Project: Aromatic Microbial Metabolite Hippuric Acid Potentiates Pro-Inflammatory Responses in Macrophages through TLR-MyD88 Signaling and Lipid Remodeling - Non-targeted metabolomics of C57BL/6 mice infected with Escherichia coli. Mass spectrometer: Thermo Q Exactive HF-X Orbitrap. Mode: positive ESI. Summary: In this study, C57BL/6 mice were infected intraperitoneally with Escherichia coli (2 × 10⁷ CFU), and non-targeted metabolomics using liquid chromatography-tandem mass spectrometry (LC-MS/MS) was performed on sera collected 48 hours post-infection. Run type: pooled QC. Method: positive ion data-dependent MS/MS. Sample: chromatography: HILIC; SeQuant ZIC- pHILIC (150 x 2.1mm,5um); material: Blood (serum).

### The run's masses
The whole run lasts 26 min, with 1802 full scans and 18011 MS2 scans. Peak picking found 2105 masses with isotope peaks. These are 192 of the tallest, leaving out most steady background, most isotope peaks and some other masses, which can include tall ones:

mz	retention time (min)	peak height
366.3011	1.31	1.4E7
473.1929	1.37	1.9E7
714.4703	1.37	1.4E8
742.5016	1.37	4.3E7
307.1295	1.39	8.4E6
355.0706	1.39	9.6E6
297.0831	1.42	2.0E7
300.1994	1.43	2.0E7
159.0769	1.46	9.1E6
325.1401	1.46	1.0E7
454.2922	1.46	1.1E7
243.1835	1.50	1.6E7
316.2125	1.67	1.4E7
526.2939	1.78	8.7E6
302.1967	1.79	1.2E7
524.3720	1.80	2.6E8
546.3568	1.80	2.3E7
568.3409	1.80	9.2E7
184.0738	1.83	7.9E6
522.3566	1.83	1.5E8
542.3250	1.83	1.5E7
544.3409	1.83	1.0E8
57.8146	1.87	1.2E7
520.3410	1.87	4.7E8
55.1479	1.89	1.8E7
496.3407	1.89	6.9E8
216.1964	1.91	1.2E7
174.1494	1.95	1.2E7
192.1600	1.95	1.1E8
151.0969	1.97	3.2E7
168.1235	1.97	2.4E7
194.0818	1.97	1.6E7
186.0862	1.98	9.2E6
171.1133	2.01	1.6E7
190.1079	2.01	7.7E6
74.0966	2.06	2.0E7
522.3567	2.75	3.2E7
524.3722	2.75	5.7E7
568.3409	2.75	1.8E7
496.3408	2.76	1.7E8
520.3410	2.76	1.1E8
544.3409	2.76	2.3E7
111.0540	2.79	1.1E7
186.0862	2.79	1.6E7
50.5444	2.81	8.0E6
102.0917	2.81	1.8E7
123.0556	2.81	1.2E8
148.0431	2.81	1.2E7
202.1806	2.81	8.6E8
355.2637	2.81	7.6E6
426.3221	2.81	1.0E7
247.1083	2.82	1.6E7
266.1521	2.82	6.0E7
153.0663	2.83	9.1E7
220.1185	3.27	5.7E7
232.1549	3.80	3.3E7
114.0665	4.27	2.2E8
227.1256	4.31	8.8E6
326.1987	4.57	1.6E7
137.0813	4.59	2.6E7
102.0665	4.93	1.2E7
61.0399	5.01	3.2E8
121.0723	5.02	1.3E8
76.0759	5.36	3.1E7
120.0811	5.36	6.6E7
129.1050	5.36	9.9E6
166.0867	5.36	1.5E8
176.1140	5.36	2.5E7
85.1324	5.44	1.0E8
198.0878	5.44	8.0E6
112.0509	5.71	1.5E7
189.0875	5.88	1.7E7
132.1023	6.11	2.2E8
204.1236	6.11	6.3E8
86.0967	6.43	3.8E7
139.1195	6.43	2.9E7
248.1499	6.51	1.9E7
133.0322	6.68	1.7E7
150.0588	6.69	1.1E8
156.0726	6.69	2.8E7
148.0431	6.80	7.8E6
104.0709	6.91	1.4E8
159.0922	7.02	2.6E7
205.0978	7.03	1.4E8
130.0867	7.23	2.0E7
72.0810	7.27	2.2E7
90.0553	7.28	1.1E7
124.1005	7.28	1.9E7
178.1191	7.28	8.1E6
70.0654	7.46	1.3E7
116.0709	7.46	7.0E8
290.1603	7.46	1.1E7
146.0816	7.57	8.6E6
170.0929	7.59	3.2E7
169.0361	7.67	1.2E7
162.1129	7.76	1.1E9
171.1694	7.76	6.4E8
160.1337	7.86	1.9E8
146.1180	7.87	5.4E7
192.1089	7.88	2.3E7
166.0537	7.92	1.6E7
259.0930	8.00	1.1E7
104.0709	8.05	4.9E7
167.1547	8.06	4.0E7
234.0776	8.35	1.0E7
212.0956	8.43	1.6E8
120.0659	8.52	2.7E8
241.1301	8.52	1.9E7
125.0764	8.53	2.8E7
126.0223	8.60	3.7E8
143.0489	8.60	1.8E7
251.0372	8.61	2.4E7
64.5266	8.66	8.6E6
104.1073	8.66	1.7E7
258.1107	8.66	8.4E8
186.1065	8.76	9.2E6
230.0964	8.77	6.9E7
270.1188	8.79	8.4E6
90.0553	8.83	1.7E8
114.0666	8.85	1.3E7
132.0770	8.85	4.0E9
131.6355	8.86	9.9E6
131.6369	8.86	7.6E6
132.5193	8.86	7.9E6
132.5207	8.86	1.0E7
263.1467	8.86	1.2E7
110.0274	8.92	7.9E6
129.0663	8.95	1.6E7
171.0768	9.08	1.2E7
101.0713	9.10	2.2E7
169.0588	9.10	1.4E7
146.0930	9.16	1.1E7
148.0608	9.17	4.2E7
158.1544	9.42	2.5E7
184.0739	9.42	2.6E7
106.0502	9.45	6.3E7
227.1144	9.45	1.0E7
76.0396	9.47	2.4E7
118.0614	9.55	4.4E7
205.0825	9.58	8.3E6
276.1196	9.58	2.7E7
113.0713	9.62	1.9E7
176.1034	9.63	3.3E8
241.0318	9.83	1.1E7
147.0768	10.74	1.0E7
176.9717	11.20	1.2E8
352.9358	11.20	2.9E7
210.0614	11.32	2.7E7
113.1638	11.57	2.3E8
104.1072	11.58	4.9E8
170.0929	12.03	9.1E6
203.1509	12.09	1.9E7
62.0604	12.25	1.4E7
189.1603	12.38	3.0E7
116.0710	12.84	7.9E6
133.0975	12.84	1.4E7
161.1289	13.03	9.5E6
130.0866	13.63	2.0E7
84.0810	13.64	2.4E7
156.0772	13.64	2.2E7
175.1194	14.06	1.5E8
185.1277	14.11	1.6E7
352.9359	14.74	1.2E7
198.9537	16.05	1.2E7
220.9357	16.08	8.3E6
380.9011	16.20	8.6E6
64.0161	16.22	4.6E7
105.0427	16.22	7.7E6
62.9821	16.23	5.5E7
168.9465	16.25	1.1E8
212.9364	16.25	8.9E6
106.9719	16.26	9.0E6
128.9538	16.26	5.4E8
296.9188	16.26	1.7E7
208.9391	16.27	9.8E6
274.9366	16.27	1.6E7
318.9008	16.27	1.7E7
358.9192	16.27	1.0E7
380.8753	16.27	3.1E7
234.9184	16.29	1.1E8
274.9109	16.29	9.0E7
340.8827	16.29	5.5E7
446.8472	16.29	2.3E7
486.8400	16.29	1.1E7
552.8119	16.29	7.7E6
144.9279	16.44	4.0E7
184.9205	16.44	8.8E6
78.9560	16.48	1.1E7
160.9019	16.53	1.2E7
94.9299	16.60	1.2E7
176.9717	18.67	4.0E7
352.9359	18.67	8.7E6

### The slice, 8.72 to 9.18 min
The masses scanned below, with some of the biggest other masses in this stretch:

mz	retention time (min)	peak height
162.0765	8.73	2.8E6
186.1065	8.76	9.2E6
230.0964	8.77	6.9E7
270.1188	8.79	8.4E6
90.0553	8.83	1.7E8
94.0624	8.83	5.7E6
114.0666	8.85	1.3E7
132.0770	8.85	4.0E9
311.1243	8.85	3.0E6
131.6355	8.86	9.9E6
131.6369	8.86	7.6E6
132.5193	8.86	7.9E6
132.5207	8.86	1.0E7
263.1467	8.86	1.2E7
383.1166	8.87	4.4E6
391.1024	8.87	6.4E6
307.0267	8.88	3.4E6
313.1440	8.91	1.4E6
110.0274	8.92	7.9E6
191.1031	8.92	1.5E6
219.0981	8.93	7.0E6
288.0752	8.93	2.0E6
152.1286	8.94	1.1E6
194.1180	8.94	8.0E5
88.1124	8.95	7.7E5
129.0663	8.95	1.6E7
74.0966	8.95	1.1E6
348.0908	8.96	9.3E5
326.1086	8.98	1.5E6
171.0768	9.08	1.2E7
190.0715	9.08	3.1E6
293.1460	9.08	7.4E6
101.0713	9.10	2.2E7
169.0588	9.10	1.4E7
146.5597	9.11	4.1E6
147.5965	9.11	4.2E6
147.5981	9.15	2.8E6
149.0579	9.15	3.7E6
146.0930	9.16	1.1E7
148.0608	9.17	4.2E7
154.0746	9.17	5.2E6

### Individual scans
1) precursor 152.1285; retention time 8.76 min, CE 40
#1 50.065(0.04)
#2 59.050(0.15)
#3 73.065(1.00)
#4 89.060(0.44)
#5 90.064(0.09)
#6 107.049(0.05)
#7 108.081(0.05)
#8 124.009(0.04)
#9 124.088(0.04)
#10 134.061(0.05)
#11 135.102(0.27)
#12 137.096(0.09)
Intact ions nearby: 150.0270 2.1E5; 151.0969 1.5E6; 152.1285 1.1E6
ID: [M+NH4]+ of C6H14O3; a weak lead is 2-(2-Ethoxyethoxy)ethanol, CCOCCOCCO or something close to it.
Structure candidates for C6H14O3 [M+NH4]+, most likely first: 2-(2-Ethoxyethoxy)ethanol, CCOCCOCCO, p=0.47; not listed, p=0.53
Peak formulas, by exact mass: 135.102 = C6H15O3+ (NH3 lost); 89.060 = C4H9O2+; 73.065 = C4H9O+; 59.050 = C3H7O+

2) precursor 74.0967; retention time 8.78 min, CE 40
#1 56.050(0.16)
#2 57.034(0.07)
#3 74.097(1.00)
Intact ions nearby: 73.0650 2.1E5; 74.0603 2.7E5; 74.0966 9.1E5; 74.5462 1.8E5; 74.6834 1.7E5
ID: Composition C4H12N+; not identified further.

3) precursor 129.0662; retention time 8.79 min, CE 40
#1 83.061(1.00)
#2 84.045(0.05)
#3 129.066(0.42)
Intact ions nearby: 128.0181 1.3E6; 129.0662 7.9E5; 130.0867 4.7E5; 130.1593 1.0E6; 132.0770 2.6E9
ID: Composition C5H9N2O2+; not identified further. Class: Carboxylic acids and derivatives.
Peak formulas, by exact mass: 129.066 = precursor; 84.045 = C4H6NO+ (CH3NO lost); 83.061 = C4H7N2+ (CH2O2 lost)

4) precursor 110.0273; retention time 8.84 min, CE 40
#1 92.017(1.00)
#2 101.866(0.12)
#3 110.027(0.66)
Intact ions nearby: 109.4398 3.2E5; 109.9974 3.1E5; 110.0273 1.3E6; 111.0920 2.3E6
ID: Likely Hypotaurine, NCCS(=O)O or a close isomer (C2H7NO2S, [M+H]+). A better scan would help confirm this.
Structure candidates for C2H7NO2S [M+H]+, most likely first: Hypotaurine, NCCS(=O)O, p=0.43; 2-amino-1-sulfanylethane-1,1-diol, NCC(O)(O)S, p=0.04; not listed, p=0.53
Peak formulas, by exact mass: 110.027 = precursor; 92.017 = C2H6NOS+ (H2O lost)

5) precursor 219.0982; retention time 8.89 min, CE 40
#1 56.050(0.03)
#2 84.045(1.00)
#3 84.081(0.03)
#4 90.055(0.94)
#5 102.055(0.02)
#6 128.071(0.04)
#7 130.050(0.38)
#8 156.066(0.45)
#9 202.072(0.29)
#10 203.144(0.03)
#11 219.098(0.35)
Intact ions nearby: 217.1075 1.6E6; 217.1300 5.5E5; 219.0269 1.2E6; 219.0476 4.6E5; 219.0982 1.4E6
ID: C8H14N2O5, seen as [M+H]+. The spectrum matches Gamma-Glutamylalanine, CC(NC(=O)CCC(N)C(=O)O)C(=O)O (MSI level 2). (Organic acids and derivatives / Carboxylic acids and derivatives).
Peak formulas, by exact mass: 219.098 = precursor; 202.072 = C8H12NO5+ (NH3 lost); 156.066 = C7H10NO3+ (CH5NO2 lost); 130.050 = C5H8NO3+ (C3H7NO2 lost); 128.071 = C6H10NO2+ (C2H5NO3 lost); 102.055 = C4H8NO2+; 90.055 = C3H8NO2+; 84.081 = C5H10N+; 84.045 = C4H6NO+; 56.050 = C3H6N+

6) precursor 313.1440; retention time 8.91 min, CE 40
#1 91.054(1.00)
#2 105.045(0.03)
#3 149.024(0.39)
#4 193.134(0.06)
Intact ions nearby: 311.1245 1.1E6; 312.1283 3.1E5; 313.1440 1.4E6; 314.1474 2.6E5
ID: Likely Benzyl butyl phthalate, CCCCOC(=O)c1ccccc1C(=O)OCc1ccccc1 or a close isomer (C19H20O4, [M+H]+). Class: Benzene and substituted derivatives.
Peak formulas, by exact mass: 149.024 = C8H5O3+; 91.054 = C7H7+

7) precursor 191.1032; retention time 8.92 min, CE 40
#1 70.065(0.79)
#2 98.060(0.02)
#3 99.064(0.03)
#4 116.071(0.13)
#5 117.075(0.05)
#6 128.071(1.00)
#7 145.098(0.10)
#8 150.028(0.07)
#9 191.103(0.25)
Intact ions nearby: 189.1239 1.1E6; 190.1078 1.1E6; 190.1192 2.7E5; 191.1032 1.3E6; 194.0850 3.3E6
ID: Likely formula C7H14N2O4 ([M+H]+, ion C7H15N2O4+). Class: Carboxylic acids and derivatives.
Structure candidates for C7H14N2O4 [M+H]+, most likely first: NC(CCCNC(=O)CO)C(=O)O (in silico), p=0.17; 2-amino-5-(carboxymethylamino)pentanoic acid, NC(CCCNCC(=O)O)C(=O)O, p=0.06; not listed, p=0.77
Peak formulas, by exact mass: 191.103 = precursor; 145.098 = C6H13N2O2+ (CH2O2 lost); 128.071 = C6H10NO2+ (CH5NO2 lost); 116.071 = C5H10NO2+ (C2H5NO2 lost); 70.065 = C4H8N+

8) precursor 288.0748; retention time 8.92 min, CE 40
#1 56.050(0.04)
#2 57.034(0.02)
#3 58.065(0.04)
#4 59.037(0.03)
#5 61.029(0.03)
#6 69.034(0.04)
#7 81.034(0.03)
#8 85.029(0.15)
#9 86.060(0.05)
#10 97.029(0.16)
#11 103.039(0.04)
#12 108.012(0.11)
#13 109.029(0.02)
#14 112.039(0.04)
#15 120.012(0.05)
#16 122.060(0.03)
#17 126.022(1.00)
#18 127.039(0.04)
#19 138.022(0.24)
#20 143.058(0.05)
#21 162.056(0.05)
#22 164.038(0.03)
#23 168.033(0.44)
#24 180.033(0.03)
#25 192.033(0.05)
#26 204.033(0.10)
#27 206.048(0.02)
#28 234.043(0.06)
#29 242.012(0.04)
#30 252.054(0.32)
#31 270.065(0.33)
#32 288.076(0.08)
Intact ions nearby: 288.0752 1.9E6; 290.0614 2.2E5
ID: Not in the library, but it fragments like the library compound (O=S(=O)(O)CCNCC(O)C(O)C(O)CO) offset by +27.9949 = +CO. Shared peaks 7, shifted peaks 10. So [M+H]+ of C8H17NO8S. Treat the relationship as a lead only.
Peak formulas, by exact mass: 288.076 = precursor; 270.065 = C8H16NO7S+ (H2O lost); 252.054 = C8H14NO6S+ (2 H2O lost); 234.043 = C8H12NO5S+ (3 H2O lost); 206.048 = C7H12NO4S+; 204.033 = C7H10NO4S+; 192.033 = C6H10NO4S+; 180.033 = C5H10NO4S+; 168.033 = C4H10NO4S+; 164.038 = C5H10NO3S+; 138.022 = C3H8NO3S+; 127.039 = C6H7O3+; 126.022 = C2H8NO3S+; 120.012 = C3H6NO2S+; 109.029 = C6H5O2+; 108.012 = C2H6NO2S+; 97.029 = C5H5O2+; 81.034 = C5H5O+; 69.034 = C4H5O+

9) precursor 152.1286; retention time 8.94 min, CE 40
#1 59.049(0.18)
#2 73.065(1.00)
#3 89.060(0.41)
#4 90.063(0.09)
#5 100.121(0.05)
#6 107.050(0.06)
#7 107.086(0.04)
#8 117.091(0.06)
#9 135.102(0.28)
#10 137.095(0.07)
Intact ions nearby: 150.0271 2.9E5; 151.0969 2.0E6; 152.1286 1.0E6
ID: [M+NH4]+ of C6H14O3; a weak lead is 2-(2-Ethoxyethoxy)ethanol, CCOCCOCCO or something close to it. Class: Organooxygen compounds.
Structure candidates for C6H14O3 [M+NH4]+, most likely first: 2-(2-Ethoxyethoxy)ethanol, CCOCCOCCO, p=0.48; not listed, p=0.52
Peak formulas, by exact mass: 135.102 = C6H15O3+ (NH3 lost); 117.091 = C6H13O2+ (H2O + NH3 lost); 89.060 = C4H9O2+; 73.065 = C4H9O+; 59.049 = C3H7O+

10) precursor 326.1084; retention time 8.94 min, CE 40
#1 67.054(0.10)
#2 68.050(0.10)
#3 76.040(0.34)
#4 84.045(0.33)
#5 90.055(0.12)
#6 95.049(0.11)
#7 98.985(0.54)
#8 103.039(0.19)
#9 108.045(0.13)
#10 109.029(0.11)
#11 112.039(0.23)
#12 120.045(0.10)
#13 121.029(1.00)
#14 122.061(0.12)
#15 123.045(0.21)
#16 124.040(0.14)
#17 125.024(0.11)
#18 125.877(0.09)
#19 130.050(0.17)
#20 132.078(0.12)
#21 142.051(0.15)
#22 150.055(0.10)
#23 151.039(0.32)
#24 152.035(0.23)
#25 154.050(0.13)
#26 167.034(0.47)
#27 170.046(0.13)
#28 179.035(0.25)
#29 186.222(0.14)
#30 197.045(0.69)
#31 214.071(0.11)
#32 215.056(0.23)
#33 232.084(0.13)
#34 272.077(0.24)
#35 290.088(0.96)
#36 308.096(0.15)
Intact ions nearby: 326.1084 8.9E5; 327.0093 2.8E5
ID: [M+H]+ of C11H19NO10; best candidate, uncertain: N-Glycolylneuraminic acid, O=C(CO)NC1C(O)CC(O)(C(=O)O)OC1C(O)C(O)CO.
Structure candidates for C11H19NO10 [M+H]+, most likely first: N-Glycolylneuraminic acid, O=C(CO)NC1C(O)CC(O)(C(=O)O)OC1C(O)C(O)CO, p=0.63; O=C(CO)NC1C(O)CC(O)(C(=O)O)OC(C(O)CO)C1O, p=0.06; NC1C(O)CC(OC(=O)CO)(C(=O)O)OC1C(O)C(O)CO, p=0.05; O=C(CO)NC1(O)C(O)CC(C(=O)O)OC1C(O)C(O)CO, p=0.05; O=C(CO)NC(C(O)CC(=O)C(=O)O)C(O)C(O)C(O)CO, p=0.04; not listed, p=0.17
Peak formulas, by exact mass: 290.088 = C11H16NO8+ (2 H2O lost); 272.077 = C11H14NO7+ (3 H2O lost); 215.056 = C9H11O6+; 214.071 = C9H12NO5+; 197.045 = C9H9O5+; 179.035 = C9H7O4+; 170.046 = C7H8NO4+; 167.034 = C8H7O4+; 154.050 = C7H8NO3+; 152.035 = C7H6NO3+; 151.039 = C8H7O3+; 150.055 = C8H8NO2+; 142.051 = C6H8NO3+; 130.050 = C5H8NO3+; 125.024 = C6H5O3+; 124.040 = C6H6NO2+; 123.045 = C7H7O2+; 122.061 = C7H8NO+; 121.029 = C7H5O2+; 120.045 = C7H6NO+; 112.039 = C5H6NO2+; 109.029 = C6H5O2+; 108.045 = C6H6NO+; 103.039 = C4H7O3+; 95.049 = C6H7O+; 90.055 = C3H8NO2+; 84.045 = C4H6NO+; 76.040 = C2H6NO2+; 68.050 = C4H6N+; 67.054 = C5H7+

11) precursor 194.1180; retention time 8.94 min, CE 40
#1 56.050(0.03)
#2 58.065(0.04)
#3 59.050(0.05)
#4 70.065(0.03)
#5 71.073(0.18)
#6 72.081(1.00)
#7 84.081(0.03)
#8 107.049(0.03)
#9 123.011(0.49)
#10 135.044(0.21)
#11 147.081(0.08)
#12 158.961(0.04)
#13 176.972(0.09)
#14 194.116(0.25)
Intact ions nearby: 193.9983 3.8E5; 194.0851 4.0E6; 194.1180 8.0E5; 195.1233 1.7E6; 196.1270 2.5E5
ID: By mass alone: 72.081 C4H10N+, 59.050 C3H7O+. The spectrum may be mixed.

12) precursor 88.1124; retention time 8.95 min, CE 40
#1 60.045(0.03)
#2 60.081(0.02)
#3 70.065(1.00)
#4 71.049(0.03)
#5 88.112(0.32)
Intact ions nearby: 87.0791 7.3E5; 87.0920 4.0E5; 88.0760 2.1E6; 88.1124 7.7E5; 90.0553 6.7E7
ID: Ion formula probably C5H14N+. The spectrum may be mixed.

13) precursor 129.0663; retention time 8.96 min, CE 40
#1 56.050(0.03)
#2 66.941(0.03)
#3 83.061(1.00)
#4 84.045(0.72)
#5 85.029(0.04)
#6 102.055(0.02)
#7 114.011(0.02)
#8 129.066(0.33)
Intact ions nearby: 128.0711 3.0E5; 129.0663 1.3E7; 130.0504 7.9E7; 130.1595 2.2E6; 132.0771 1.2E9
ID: Composition C5H9N2O2+; not identified further. Class: Carboxylic acids and derivatives.
Peak formulas, by exact mass: 129.066 = precursor; 84.045 = C4H6NO+ (CH3NO lost); 83.061 = C4H7N2+ (CH2O2 lost)

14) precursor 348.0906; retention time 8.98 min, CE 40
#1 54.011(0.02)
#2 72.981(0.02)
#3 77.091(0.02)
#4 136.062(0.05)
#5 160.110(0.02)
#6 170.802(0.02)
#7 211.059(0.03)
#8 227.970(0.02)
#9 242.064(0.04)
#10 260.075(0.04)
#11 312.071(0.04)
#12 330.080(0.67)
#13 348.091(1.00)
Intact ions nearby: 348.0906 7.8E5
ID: Comes out with scan 10, and together they fit one molecule, C11H19NO10, as [M+H]+ there and [M+Na]+ here. The ion is then C11H19NNaO10+.
Structure candidates for C11H19NO10 [M+Na]+, most likely first: N-Glycolylneuraminic acid, O=C(CO)NC1C(O)CC(O)(C(=O)O)OC1C(O)C(O)CO, p=0.26; CC(=O)[NH+]([O-])C1C(O)CC(O)(C(=O)O)OC1C(O)C(O)CO, p=0.07; CC(=O)OCC(NCC(O)C(O)C(O)C(O)C(=O)O)C(=O)O, p=0.03; not listed, p=0.64
Peak formulas, by exact mass: 348.091 = precursor; 330.080 = C11H17NNaO9+ (H2O lost); 260.075 = C8H15NNaO7+ (C3H4O3 lost); 242.064 = C8H13NNaO6+; 211.059 = C8H12NaO5+

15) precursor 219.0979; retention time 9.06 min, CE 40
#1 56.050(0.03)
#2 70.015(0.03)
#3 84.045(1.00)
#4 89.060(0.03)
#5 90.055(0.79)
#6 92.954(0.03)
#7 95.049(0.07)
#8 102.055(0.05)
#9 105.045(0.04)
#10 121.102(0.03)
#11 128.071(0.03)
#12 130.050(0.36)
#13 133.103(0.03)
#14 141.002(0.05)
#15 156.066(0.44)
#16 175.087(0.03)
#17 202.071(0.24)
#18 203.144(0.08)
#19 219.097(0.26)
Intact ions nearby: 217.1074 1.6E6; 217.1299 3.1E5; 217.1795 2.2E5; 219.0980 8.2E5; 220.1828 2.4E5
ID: Level 3: C8H14N2O5 | [M+H]+ | Gamma-Glutamylalanine or isomer | NC(CCC(=O)NC(C)C(=O)O)C(=O)O. (Organic acids and derivatives > Carboxylic acids and derivatives).
Peak formulas, by exact mass: 219.097 = precursor; 202.071 = C8H12NO5+ (NH3 lost); 156.066 = C7H10NO3+ (CH5NO2 lost); 130.050 = C5H8NO3+ (C3H7NO2 lost); 128.071 = C6H10NO2+ (C2H5NO3 lost); 102.055 = C4H8NO2+; 90.055 = C3H8NO2+; 84.045 = C4H6NO+; 56.050 = C3H6N+

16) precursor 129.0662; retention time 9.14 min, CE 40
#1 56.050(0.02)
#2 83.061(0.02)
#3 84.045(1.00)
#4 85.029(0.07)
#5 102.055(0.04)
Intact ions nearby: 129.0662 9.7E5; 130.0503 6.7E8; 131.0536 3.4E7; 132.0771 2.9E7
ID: Losses from the precursor: CH3NO to 84.045. By mass alone: 85.029 C4H5O2+, 84.045 C4H6NO+. Often a marker: 84.045 (glutamate or glutamine fragment); isomers are possible.

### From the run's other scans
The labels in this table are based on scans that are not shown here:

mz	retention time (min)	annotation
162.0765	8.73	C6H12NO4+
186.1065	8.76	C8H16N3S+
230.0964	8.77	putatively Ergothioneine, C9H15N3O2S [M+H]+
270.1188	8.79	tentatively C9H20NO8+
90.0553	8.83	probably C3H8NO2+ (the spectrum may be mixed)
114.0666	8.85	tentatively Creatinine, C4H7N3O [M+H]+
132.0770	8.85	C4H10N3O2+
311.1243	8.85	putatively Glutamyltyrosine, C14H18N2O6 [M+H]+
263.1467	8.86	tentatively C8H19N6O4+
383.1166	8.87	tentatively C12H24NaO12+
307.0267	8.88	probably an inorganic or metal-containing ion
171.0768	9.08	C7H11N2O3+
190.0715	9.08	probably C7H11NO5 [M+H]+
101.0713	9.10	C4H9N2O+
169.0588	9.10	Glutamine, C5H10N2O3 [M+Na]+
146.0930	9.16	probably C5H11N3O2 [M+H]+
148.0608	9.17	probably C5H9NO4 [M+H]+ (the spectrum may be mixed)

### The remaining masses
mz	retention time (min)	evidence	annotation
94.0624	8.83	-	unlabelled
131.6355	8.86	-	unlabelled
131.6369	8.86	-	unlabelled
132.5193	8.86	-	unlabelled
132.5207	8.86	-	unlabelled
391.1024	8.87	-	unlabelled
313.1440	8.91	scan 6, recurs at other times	likely Benzyl butyl phthalate or an isomer, C19H20O4 [M+H]+, usually a lab contaminant (perhaps background, or a peak's tail)
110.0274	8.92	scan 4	likely Hypotaurine or an isomer, C2H7NO2S [M+H]+
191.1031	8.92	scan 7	probably C7H14N2O4 [M+H]+
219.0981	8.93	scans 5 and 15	putatively Gamma-Glutamylalanine, C8H14N2O5 [M+H]+
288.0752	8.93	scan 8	probably C8H17NO8S [M+H]+
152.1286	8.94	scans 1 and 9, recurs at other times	tentatively 2-(2-Ethoxyethoxy)ethanol or an isomer, C6H14O3 [M+NH4]+, usually a lab contaminant (perhaps background, or a peak's tail)
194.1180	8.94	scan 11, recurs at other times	unlabelled (perhaps background, or a peak's tail)
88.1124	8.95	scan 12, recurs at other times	tentatively C5H14N+ (the spectrum may be mixed) (perhaps background, or a peak's tail)
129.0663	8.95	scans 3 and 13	C5H9N2O2+
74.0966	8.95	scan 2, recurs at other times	probably C4H12N+ (perhaps background, or a peak's tail)
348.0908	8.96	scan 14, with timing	probably [M+Na]+ of the molecule that gives 326.1086 (tentatively N-Glycolylneuraminic acid)
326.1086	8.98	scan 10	tentatively N-Glycolylneuraminic acid, C11H19NO10 [M+H]+
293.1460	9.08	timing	probably [2M+H]+ of the molecule that gives 169.0588 (Glutamine)
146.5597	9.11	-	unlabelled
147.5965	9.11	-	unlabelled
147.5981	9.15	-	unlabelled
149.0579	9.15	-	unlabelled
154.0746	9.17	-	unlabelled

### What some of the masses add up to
- At 8.98 min, 2 masses probably come from one molecule, tentatively N-Glycolylneuraminic acid (C11H19NO10): 326.1086 [M+H]+ and 348.0908 [M+Na]+.
- At 9.10 min, 2 masses probably come from one molecule, Glutamine (C5H10N2O3): 169.0588 [M+Na]+ and 293.1460 [2M+H]+.